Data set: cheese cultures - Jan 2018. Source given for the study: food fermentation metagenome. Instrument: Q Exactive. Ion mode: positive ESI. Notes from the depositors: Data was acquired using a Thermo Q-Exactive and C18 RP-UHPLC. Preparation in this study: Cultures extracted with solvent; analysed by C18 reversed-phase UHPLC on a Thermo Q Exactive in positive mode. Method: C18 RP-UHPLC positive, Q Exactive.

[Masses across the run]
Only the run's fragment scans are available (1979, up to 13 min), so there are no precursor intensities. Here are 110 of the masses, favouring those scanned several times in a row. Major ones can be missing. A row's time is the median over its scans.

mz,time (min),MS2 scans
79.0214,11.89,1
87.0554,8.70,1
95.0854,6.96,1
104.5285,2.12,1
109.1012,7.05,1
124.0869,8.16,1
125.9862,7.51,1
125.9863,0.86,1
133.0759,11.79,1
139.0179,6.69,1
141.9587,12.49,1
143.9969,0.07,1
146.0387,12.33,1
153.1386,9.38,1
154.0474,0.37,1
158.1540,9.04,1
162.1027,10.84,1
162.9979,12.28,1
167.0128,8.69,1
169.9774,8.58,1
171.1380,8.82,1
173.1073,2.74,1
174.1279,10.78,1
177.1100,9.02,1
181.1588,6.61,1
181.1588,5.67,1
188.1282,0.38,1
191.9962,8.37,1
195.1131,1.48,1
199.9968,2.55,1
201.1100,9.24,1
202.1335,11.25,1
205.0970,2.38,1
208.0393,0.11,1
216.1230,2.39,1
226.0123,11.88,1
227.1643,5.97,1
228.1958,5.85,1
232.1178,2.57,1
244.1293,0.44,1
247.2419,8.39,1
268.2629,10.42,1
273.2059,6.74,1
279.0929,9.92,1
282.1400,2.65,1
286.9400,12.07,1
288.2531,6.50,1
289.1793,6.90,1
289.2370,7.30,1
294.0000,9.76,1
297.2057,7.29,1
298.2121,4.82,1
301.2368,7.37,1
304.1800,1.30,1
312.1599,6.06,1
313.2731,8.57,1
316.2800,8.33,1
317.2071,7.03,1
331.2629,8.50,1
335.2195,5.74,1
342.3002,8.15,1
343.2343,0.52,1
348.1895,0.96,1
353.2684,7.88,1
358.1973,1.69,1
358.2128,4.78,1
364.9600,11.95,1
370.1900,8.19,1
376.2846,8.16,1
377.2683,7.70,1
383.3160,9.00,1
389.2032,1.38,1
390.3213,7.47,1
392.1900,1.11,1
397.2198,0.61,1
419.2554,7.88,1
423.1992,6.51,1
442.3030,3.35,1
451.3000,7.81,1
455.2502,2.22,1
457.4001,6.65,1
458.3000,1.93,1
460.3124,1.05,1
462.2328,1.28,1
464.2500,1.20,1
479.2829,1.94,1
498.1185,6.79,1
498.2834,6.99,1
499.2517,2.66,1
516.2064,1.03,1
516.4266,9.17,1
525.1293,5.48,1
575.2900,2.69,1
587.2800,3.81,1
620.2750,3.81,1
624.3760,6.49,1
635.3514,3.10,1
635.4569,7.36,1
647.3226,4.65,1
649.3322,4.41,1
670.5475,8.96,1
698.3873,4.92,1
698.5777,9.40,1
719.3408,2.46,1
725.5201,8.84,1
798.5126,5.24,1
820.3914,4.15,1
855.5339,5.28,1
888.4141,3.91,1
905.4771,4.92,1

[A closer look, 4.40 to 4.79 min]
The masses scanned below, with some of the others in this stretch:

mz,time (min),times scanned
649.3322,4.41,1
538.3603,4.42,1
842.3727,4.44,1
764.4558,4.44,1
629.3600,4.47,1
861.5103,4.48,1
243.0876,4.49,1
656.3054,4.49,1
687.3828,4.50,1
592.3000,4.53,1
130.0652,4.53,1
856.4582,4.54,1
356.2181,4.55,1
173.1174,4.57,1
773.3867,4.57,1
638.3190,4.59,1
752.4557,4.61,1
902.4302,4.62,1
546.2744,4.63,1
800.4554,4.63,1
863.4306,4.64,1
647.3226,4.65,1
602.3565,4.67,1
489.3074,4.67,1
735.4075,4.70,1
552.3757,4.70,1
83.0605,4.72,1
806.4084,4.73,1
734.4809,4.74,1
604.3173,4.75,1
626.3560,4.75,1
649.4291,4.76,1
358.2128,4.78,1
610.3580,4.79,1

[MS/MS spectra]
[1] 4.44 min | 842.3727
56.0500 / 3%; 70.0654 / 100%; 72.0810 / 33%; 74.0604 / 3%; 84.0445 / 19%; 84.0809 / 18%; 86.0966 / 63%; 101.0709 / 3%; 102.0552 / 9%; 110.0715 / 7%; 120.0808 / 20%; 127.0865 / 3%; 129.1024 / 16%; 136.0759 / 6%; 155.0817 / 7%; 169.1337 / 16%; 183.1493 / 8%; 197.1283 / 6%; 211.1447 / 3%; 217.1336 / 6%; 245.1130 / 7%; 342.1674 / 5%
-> By mass alone: 169.1337 C9H17N2O+, 155.0817 C7H11N2O2+, 136.0759 C8H10NO+, 129.1024 C6H13N2O+, 120.0808 C8H10N+, 110.0715 C5H8N3+, 102.0552 C4H8NO2+, 86.0966 C5H12N+, 84.0809 C5H10N+, 84.0445 C4H6NO+, 72.0810 C4H10N+, 70.0654 C4H8N+.

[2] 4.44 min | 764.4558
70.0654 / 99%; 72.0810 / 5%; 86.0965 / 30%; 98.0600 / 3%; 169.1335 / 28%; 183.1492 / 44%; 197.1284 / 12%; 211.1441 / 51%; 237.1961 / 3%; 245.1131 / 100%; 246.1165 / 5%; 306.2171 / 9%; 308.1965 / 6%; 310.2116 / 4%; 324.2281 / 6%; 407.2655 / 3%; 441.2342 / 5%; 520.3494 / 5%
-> C37H62N7O10+; most likely C37H61N7O10 as [M+H]+. No structure assigned. Estimated probability 0.93. Class: Polypeptides.
Peak formulas, by exact mass: 70.0654 C4H8N+; 72.0810 C4H10N+; 86.0965 C5H12N+; 169.1335 C9H17N2O+; 183.1492 C10H19N2O+; 197.1284 C10H17N2O2+; 211.1441 C11H19N2O2+; 245.1131 C10H17N2O5+; 306.2171 C17H28N3O2+; 308.1965 C16H26N3O3+; 310.2116 C16H28N3O3+; 324.2281 C17H30N3O3+; 441.2342 C20H33N4O7+

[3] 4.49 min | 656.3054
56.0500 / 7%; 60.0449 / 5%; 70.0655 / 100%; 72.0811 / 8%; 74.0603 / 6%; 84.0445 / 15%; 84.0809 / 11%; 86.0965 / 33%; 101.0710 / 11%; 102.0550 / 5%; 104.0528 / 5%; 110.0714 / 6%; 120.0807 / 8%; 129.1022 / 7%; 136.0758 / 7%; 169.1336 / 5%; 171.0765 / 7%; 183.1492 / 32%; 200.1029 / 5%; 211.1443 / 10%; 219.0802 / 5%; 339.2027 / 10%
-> By mass alone: 171.0765 C7H11N2O3+, 169.1336 C9H17N2O+, 136.0758 C8H10NO+, 129.1022 C6H13N2O+, 120.0807 C8H10N+, 110.0714 C5H8N3+, 102.0550 C4H8NO2+, 101.0710 C4H9N2O+, 86.0965 C5H12N+, 84.0809 C5H10N+, 84.0445 C4H6NO+, 74.0603 C3H8NO+, 72.0811 C4H10N+, 70.0655 C4H8N+, 56.0500 C3H6N+.

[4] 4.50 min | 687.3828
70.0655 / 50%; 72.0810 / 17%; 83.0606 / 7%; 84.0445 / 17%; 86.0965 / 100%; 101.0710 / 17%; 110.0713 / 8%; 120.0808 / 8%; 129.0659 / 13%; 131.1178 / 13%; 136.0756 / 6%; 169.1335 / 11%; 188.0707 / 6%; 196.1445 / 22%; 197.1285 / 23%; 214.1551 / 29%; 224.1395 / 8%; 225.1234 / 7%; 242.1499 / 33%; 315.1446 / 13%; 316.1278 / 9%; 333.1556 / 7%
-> Composition C33H51N8O8+; not identified further. Estimated probability 0.99.
Peak formulas, by exact mass: 70.0655 C4H8N+; 72.0810 C4H10N+; 83.0606 C4H7N2+; 84.0445 C4H6NO+; 86.0965 C5H12N+; 101.0710 C4H9N2O+; 110.0713 C5H8N3+; 120.0808 C8H10N+; 129.0659 C5H9N2O2+; 131.1178 C6H15N2O+; 136.0756 C8H10NO+; 169.1335 C9H17N2O+; 188.0707 C11H10NO2+; 196.1445 C10H18N3O+; 197.1285 C10H17N2O2+; 214.1551 C10H20N3O2+; 224.1395 C11H18N3O2+; 225.1234 C11H17N2O3+; 242.1499 C11H20N3O3+

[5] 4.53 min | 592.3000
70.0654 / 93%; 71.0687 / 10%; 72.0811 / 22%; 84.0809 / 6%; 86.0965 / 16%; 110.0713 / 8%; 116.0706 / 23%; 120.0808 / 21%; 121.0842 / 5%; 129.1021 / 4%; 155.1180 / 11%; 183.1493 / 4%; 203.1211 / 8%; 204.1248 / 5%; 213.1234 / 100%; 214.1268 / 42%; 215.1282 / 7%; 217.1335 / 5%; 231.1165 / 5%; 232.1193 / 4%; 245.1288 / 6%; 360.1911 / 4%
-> By mass alone: 155.1180 C8H15N2O+, 120.0808 C8H10N+, 116.0706 C5H10NO2+, 110.0713 C5H8N3+, 86.0965 C5H12N+, 84.0809 C5H10N+, 72.0811 C4H10N+, 70.0654 C4H8N+.

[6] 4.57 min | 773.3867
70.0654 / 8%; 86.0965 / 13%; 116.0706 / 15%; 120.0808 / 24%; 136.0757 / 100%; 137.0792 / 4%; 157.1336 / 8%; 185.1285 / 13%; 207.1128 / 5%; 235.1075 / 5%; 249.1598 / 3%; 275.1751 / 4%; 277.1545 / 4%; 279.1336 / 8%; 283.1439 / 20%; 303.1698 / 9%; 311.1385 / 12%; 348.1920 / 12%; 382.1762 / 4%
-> Ion formula probably C41H53N6O9+. Estimated probability 0.86.
Peak formulas, by exact mass: 70.0654 C4H8N+; 86.0965 C5H12N+; 116.0706 C5H10NO2+; 120.0808 C8H10N+; 136.0757 C8H10NO+; 157.1336 C8H17N2O+; 185.1285 C9H17N2O2+; 207.1128 C11H15N2O2+; 235.1075 C12H15N2O3+; 275.1751 C16H23N2O2+; 279.1336 C14H19N2O4+; 283.1439 C17H19N2O2+; 303.1698 C17H23N2O3+; 311.1385 C18H19N2O3+; 348.1920 C18H26N3O4+

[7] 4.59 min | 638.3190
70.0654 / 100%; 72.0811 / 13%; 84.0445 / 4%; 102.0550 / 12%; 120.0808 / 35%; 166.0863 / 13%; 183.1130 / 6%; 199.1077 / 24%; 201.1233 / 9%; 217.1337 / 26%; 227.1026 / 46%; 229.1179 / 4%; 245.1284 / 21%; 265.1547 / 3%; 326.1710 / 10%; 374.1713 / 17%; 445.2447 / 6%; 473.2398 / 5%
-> C33H44N5O8+; most likely C33H43N5O8 as [M+H]+. No structure assigned. Estimated probability 1.00.
Peak formulas, by exact mass: 70.0654 C4H8N+; 72.0811 C4H10N+; 84.0445 C4H6NO+; 102.0550 C4H8NO2+; 120.0808 C8H10N+; 166.0863 C9H12NO2+; 183.1130 C9H15N2O2+; 199.1077 C9H15N2O3+; 201.1233 C9H17N2O3+; 217.1337 C13H17N2O+; 227.1026 C10H15N2O4+; 245.1284 C14H17N2O2+; 326.1710 C15H24N3O5+; 374.1713 C19H24N3O5+; 445.2447 C23H33N4O5+ (C10H11NO3 lost); 473.2398 C24H33N4O6+ (C9H11NO2 lost)
Ranked candidates for C33H43N5O8 [M+H]+: CC(C)C(NC(=O)C(CCC(=O)O)NC(=O)C1CCCN1C(=O)C(N)Cc1ccccc1)C(=O)NC(Cc1ccccc1)C(=O)O (in silico), p=0.19; something else, p=0.81

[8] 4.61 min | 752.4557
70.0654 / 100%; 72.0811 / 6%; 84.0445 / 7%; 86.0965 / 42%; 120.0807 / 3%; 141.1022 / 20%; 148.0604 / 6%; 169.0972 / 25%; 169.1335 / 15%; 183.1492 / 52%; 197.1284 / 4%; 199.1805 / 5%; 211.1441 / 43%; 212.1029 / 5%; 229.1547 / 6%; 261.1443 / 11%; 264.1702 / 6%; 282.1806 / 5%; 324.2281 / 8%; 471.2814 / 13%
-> By mass alone: 169.1335 C9H17N2O+, 169.0972 C8H13N2O2+, 141.1022 C7H13N2O+, 86.0965 C5H12N+, 84.0445 C4H6NO+, 72.0811 C4H10N+, 70.0654 C4H8N+.

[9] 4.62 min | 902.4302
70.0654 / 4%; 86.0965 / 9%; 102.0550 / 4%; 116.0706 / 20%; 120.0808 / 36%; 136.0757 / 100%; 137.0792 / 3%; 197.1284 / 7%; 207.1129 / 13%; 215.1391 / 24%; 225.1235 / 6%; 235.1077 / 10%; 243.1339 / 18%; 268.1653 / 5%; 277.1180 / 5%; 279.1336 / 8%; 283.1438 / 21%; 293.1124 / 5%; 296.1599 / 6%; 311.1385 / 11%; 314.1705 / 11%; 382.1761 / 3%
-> Composition C46H60N7O12+; not identified further. Estimated probability 0.98.
Peak formulas, by exact mass: 86.0965 C5H12N+; 102.0550 C4H8NO2+; 116.0706 C5H10NO2+; 120.0808 C8H10N+; 136.0757 C8H10NO+; 197.1284 C10H17N2O2+; 207.1129 C11H15N2O2+; 215.1391 C10H19N2O3+; 225.1235 C11H17N2O3+; 235.1077 C12H15N2O3+; 243.1339 C11H19N2O4+; 268.1653 C13H22N3O3+; 277.1180 C14H17N2O4+; 279.1336 C14H19N2O4+; 283.1438 C17H19N2O2+; 293.1124 C14H17N2O5+; 296.1599 C14H22N3O4+; 311.1385 C18H19N2O3+; 314.1705 C14H24N3O5+

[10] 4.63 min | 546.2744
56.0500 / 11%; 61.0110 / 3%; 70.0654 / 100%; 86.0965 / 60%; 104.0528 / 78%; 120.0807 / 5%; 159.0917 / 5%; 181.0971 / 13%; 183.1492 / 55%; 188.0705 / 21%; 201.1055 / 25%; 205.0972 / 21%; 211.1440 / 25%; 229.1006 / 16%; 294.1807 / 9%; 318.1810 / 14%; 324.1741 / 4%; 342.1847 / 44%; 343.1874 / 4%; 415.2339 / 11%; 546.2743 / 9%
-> C27H40N5O5S+; most likely C27H39N5O5S as [M+H]+. No structure assigned. Estimated probability 1.00.
Peak formulas, by exact mass: 56.0500 C3H6N+; 70.0654 C4H8N+; 86.0965 C5H12N+; 104.0528 C4H10NS+; 120.0807 C8H10N+; 159.0917 C10H11N2+; 181.0971 C9H13N2O2+; 183.1492 C10H19N2O+; 188.0705 C11H10NO2+; 201.1055 C9H17N2OS+; 205.0972 C11H13N2O2+; 211.1440 C11H19N2O2+; 294.1807 C15H24N3O3+; 318.1810 C17H24N3O3+; 415.2339 C22H31N4O4+ (C5H9NOS lost); 546.2743 precursor
Ranked candidates for C27H39N5O5S [M+H]+: CSCCC(N)C(=O)N1CCCC1C(=O)NC(CC(C)C)C(=O)NC(Cc1c[nH]c2ccccc12)C(=O)O (in silico), p=0.08; CCC(C)C(NC(=O)C1CCCN1C(=O)C(N)CCSC)C(=O)NC(Cc1c[nH]c2ccccc12)C(=O)O (in silico), p=0.06; something else, p=0.86

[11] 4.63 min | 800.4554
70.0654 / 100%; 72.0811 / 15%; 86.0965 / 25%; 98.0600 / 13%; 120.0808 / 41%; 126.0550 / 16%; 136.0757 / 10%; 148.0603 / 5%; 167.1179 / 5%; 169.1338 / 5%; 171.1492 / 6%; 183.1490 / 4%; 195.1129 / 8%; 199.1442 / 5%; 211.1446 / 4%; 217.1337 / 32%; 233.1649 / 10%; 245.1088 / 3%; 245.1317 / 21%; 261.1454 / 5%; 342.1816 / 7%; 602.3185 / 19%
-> C40H62N7O10+; most likely C40H61N7O10 as [M+H]+. No structure assigned. Estimated probability 0.93.
Peak formulas, by exact mass: 70.0654 C4H8N+; 72.0811 C4H10N+; 86.0965 C5H12N+; 98.0600 C5H8NO+; 120.0808 C8H10N+; 126.0550 C6H8NO2+; 136.0757 C8H10NO+; 148.0603 C5H10NO4+; 167.1179 C9H15N2O+; 169.1338 C9H17N2O+; 171.1492 C9H19N2O+; 183.1490 C10H19N2O+; 195.1129 C10H15N2O2+; 199.1442 C10H19N2O2+; 211.1446 C11H19N2O2+; 217.1337 C13H17N2O+; 233.1649 C14H21N2O+; 245.1317 C19H17+; 342.1816 C19H24N3O3+; 602.3185 C30H44N5O8+ (C10H18N2O2 lost)

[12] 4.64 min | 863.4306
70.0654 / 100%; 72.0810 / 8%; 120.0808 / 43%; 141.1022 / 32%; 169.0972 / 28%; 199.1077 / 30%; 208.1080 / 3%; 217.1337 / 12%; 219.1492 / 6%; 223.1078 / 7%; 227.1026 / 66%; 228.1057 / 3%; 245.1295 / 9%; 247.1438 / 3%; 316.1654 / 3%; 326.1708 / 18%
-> Composition C43H59N8O11+; not identified further. Estimated probability 0.95.
Peak formulas, by exact mass: 70.0654 C4H8N+; 72.0810 C4H10N+; 120.0808 C8H10N+; 141.1022 C7H13N2O+; 169.0972 C8H13N2O2+; 199.1077 C9H15N2O3+; 217.1337 C13H17N2O+; 219.1492 C13H19N2O+; 223.1078 C11H15N2O3+; 227.1026 C10H15N2O4+; 245.1295 C14H17N2O2+; 326.1708 C15H24N3O5+

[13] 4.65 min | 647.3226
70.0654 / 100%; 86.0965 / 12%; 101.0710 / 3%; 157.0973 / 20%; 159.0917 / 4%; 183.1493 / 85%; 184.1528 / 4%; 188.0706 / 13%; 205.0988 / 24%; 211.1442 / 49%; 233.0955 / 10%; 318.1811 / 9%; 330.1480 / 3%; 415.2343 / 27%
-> C31H47N6O7S+; most likely C31H46N6O7S as [M+H]+. No structure assigned. Estimated probability 1.00.
Peak formulas, by exact mass: 70.0654 C4H8N+; 86.0965 C5H12N+; 157.0973 C7H13N2O2+; 159.0917 C10H11N2+; 183.1493 C10H19N2O+; 188.0706 C11H10NO2+; 211.1442 C11H19N2O2+; 318.1811 C17H24N3O3+

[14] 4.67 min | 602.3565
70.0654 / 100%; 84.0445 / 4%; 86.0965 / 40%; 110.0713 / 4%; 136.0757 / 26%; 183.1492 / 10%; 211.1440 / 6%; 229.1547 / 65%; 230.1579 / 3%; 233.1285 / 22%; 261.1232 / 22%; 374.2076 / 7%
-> C31H48N5O7+; most likely C31H47N5O7 as [M+H]+. No structure assigned. Estimated probability 0.91.
Peak formulas, by exact mass: 70.0654 C4H8N+; 84.0445 C4H6NO+; 86.0965 C5H12N+; 136.0757 C8H10NO+; 183.1492 C10H19N2O+; 211.1440 C11H19N2O2+; 229.1547 C11H21N2O3+; 233.1285 C13H17N2O2+; 261.1232 C14H17N2O3+; 374.2076 C20H28N3O4+

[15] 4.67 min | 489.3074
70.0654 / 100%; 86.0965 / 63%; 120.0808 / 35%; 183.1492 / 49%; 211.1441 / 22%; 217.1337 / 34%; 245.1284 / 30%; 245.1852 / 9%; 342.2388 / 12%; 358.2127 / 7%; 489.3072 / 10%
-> C26H41N4O5+; most likely C26H40N4O5 as [M+H]+. No structure assigned. Estimated probability 0.99.
Peak formulas, by exact mass: 70.0654 C4H8N+; 86.0965 C5H12N+; 120.0808 C8H10N+; 183.1492 C10H19N2O+; 211.1441 C11H19N2O2+; 217.1337 C13H17N2O+; 245.1284 C14H17N2O2+; 245.1852 C12H25N2O3+; 342.2388 C17H32N3O4+ (C9H9NO lost); 358.2127 C20H28N3O3+ (C6H13NO2 lost); 489.3072 precursor
Ranked candidates for C26H40N4O5 [M+H]+: CCC(C)C(NC(=O)C(NC(=O)C1CCCN1C(=O)C(N)Cc1ccccc1)C(C)CC)C(=O)O (in silico), p=0.08; CCC(C)C(NC(=O)C1CCCN1C(=O)C(N)Cc1ccccc1)C(=O)NC(CC(C)C)C(=O)O (in silico), p=0.04; CCC(C)C(NC(=O)C(CC(C)C)NC(=O)C1CCCN1C(=O)C(N)Cc1ccccc1)C(=O)O (in silico), p=0.03; something else, p=0.85

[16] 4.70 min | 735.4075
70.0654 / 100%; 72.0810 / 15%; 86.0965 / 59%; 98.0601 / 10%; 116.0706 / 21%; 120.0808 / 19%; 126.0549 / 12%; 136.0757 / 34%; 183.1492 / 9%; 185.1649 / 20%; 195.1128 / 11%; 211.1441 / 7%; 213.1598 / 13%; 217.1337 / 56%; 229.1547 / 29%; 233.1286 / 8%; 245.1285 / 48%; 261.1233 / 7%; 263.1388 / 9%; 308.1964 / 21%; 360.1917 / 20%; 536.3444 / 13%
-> C39H55N6O8+; most likely C39H54N6O8 as [M+H]+. No structure assigned. Estimated probability 0.91. Class: Polypeptides.
Peak formulas, by exact mass: 70.0654 C4H8N+; 72.0810 C4H10N+; 86.0965 C5H12N+; 98.0601 C5H8NO+; 116.0706 C5H10NO2+; 120.0808 C8H10N+; 126.0549 C6H8NO2+; 136.0757 C8H10NO+; 183.1492 C10H19N2O+; 185.1649 C10H21N2O+; 195.1128 C10H15N2O2+; 211.1441 C11H19N2O2+; 213.1598 C11H21N2O2+; 217.1337 C13H17N2O+; 229.1547 C11H21N2O3+; 233.1286 C13H17N2O2+; 245.1285 C14H17N2O2+; 261.1233 C14H17N2O3+; 263.1388 C14H19N2O3+; 308.1964 C16H26N3O3+; 360.1917 C19H26N3O4+; 536.3444 C27H46N5O6+ (C12H9NO2 lost)
Ranked candidates for C39H54N6O8 [M+H]+: CC(C)CC(N)C(=O)NC(C(=O)NC(Cc1ccc(O)cc1)C(=O)N1CCCC1C(=O)NC(Cc1ccccc1)C(=O)N1CCCC1C(=O)O)C(C)C, p=0.51; something else, p=0.49

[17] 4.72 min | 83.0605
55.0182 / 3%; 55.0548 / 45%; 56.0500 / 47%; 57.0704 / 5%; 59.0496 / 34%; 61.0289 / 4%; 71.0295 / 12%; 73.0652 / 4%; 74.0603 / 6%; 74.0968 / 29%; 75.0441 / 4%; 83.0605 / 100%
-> Ion formula probably C4H7N2+.

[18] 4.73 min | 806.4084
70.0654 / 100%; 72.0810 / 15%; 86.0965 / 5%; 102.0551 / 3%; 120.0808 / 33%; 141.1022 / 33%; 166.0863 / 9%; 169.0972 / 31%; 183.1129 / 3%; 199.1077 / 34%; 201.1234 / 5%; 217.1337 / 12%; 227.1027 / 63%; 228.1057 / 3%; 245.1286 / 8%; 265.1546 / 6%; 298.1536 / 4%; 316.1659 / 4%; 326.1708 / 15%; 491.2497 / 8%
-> [M+H]+ of C41H55N7O10; a weak lead is CC(N)C(=O)N1CCCC1C(=O)NC(Cc1ccccc1)C(=O)N1CCCC1C(=O)NC(CCC(=O)O)C(=O)NC(C(=O)NC(Cc1ccccc1)C(=O)O)C(C)C or something close to it. Estimated probability 0.69.
Peak formulas, by exact mass: 70.0654 C4H8N+; 72.0810 C4H10N+; 86.0965 C5H12N+; 120.0808 C8H10N+; 141.1022 C7H13N2O+; 166.0863 C9H12NO2+; 169.0972 C8H13N2O2+; 199.1077 C9H15N2O3+; 201.1234 C9H17N2O3+; 217.1337 C13H17N2O+; 227.1027 C10H15N2O4+; 245.1286 C14H17N2O2+; 265.1546 C14H21N2O3+; 326.1708 C15H24N3O5+; 491.2497 C24H35N4O7+

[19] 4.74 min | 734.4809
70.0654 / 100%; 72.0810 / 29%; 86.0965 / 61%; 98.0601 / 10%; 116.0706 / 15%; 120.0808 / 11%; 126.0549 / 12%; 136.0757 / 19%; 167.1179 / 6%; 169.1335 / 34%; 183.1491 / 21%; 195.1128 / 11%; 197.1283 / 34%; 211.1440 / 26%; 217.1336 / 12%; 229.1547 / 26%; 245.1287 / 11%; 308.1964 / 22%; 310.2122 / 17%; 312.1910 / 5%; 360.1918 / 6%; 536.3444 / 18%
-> By mass alone: 169.1335 C9H17N2O+, 167.1179 C9H15N2O+, 136.0757 C8H10NO+, 126.0549 C6H8NO2+, 120.0808 C8H10N+, 116.0706 C5H10NO2+, 98.0601 C5H8NO+, 86.0965 C5H12N+, 72.0810 C4H10N+, 70.0654 C4H8N+.

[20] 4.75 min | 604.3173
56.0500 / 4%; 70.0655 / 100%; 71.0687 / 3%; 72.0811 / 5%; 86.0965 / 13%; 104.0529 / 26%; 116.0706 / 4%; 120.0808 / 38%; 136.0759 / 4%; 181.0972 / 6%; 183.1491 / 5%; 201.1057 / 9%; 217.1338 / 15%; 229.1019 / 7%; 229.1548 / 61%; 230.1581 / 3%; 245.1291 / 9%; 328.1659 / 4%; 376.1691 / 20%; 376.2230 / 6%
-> C30H46N5O6S+; most likely C30H45N5O6S as [M+H]+. No structure assigned. Estimated probability 0.90.
Peak formulas, by exact mass: 56.0500 C3H6N+; 70.0655 C4H8N+; 72.0811 C4H10N+; 86.0965 C5H12N+; 104.0529 C4H10NS+; 120.0808 C8H10N+; 181.0972 C9H13N2O2+; 183.1491 C10H19N2O+; 201.1057 C9H17N2OS+; 217.1338 C13H17N2O+; 229.1548 C11H21N2O3+; 245.1291 C14H17N2O2+; 376.1691 C19H26N3O3S+; 376.2230 C20H30N3O4+

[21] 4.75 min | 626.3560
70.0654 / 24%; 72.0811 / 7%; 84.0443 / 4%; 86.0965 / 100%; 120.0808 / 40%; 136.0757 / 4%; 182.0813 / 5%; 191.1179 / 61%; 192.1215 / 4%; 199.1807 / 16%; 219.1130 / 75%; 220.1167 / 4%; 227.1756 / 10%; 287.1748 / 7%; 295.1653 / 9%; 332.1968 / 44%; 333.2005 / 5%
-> Composition C33H48N5O7+; not identified further. Estimated probability 1.00.
Peak formulas, by exact mass: 70.0654 C4H8N+; 72.0811 C4H10N+; 86.0965 C5H12N+; 120.0808 C8H10N+; 182.0813 C9H12NO3+; 191.1179 C11H15N2O+; 199.1807 C11H23N2O+; 219.1130 C12H15N2O2+; 227.1756 C12H23N2O2+; 287.1748 C17H23N2O2+; 295.1653 C15H23N2O4+; 332.1968 C18H26N3O3+

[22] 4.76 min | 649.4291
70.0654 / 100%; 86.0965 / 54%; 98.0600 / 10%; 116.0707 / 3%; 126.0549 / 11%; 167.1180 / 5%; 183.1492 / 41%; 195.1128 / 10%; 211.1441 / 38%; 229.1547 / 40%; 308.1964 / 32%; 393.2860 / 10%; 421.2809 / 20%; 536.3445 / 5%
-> C33H57N6O7+; most likely C33H56N6O7 as [M+H]+. No structure assigned. Estimated probability 0.93. Class: Polypeptides.
Peak formulas, by exact mass: 70.0654 C4H8N+; 86.0965 C5H12N+; 98.0600 C5H8NO+; 126.0549 C6H8NO2+; 167.1180 C9H15N2O+; 183.1492 C10H19N2O+; 195.1128 C10H15N2O2+; 211.1441 C11H19N2O2+; 229.1547 C11H21N2O3+; 308.1964 C16H26N3O3+; 421.2809 C22H37N4O4+; 536.3445 C27H46N5O6+ (C6H11NO lost)

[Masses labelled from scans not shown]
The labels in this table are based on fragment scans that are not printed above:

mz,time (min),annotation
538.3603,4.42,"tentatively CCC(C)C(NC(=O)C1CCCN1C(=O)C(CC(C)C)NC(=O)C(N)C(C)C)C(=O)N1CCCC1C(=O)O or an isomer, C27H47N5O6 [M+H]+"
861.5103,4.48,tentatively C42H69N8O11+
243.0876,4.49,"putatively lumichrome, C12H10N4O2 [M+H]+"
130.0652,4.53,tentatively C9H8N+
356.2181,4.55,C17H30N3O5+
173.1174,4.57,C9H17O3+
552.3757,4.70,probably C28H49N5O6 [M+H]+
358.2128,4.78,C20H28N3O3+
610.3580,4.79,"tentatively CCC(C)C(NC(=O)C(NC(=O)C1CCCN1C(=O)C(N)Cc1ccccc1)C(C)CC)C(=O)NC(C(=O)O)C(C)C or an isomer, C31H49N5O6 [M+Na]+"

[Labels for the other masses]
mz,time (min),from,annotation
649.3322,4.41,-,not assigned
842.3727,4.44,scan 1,not assigned
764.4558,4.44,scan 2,probably C37H61N7O10 [M+H]+
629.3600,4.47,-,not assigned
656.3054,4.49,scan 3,not assigned
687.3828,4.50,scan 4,C33H51N8O8+
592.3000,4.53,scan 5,not assigned
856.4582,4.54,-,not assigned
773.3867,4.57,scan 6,tentatively C41H53N6O9+
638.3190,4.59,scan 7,probably C33H43N5O8 [M+H]+
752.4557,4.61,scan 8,not assigned
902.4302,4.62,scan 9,C46H60N7O12+
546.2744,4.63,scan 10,probably C27H39N5O5S [M+H]+
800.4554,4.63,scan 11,probably C40H61N7O10 [M+H]+
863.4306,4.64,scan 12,C43H59N8O11+
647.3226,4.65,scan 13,probably C31H46N6O7S [M+H]+
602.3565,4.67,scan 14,probably C31H47N5O7 [M+H]+
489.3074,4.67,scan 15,probably C26H40N4O5 [M+H]+
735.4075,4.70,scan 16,probably C39H54N6O8 [M+H]+
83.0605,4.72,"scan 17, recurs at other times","tentatively C4H7N2+ (perhaps background, or a peak's tail)"
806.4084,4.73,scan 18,"tentatively CC(N)C(=O)N1CCCC1C(=O)NC(Cc1ccccc1)C(=O)N1CCCC1C(=O)NC(CCC(=O)O)C(=O)NC(C(=O)NC(Cc1ccccc1)C(=O)O)C(C)C or an isomer, C41H55N7O10 [M+H]+"
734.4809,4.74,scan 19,not assigned
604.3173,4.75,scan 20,probably C30H45N5O6S [M+H]+
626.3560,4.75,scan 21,C33H48N5O7+
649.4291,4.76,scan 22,probably C33H56N6O7 [M+H]+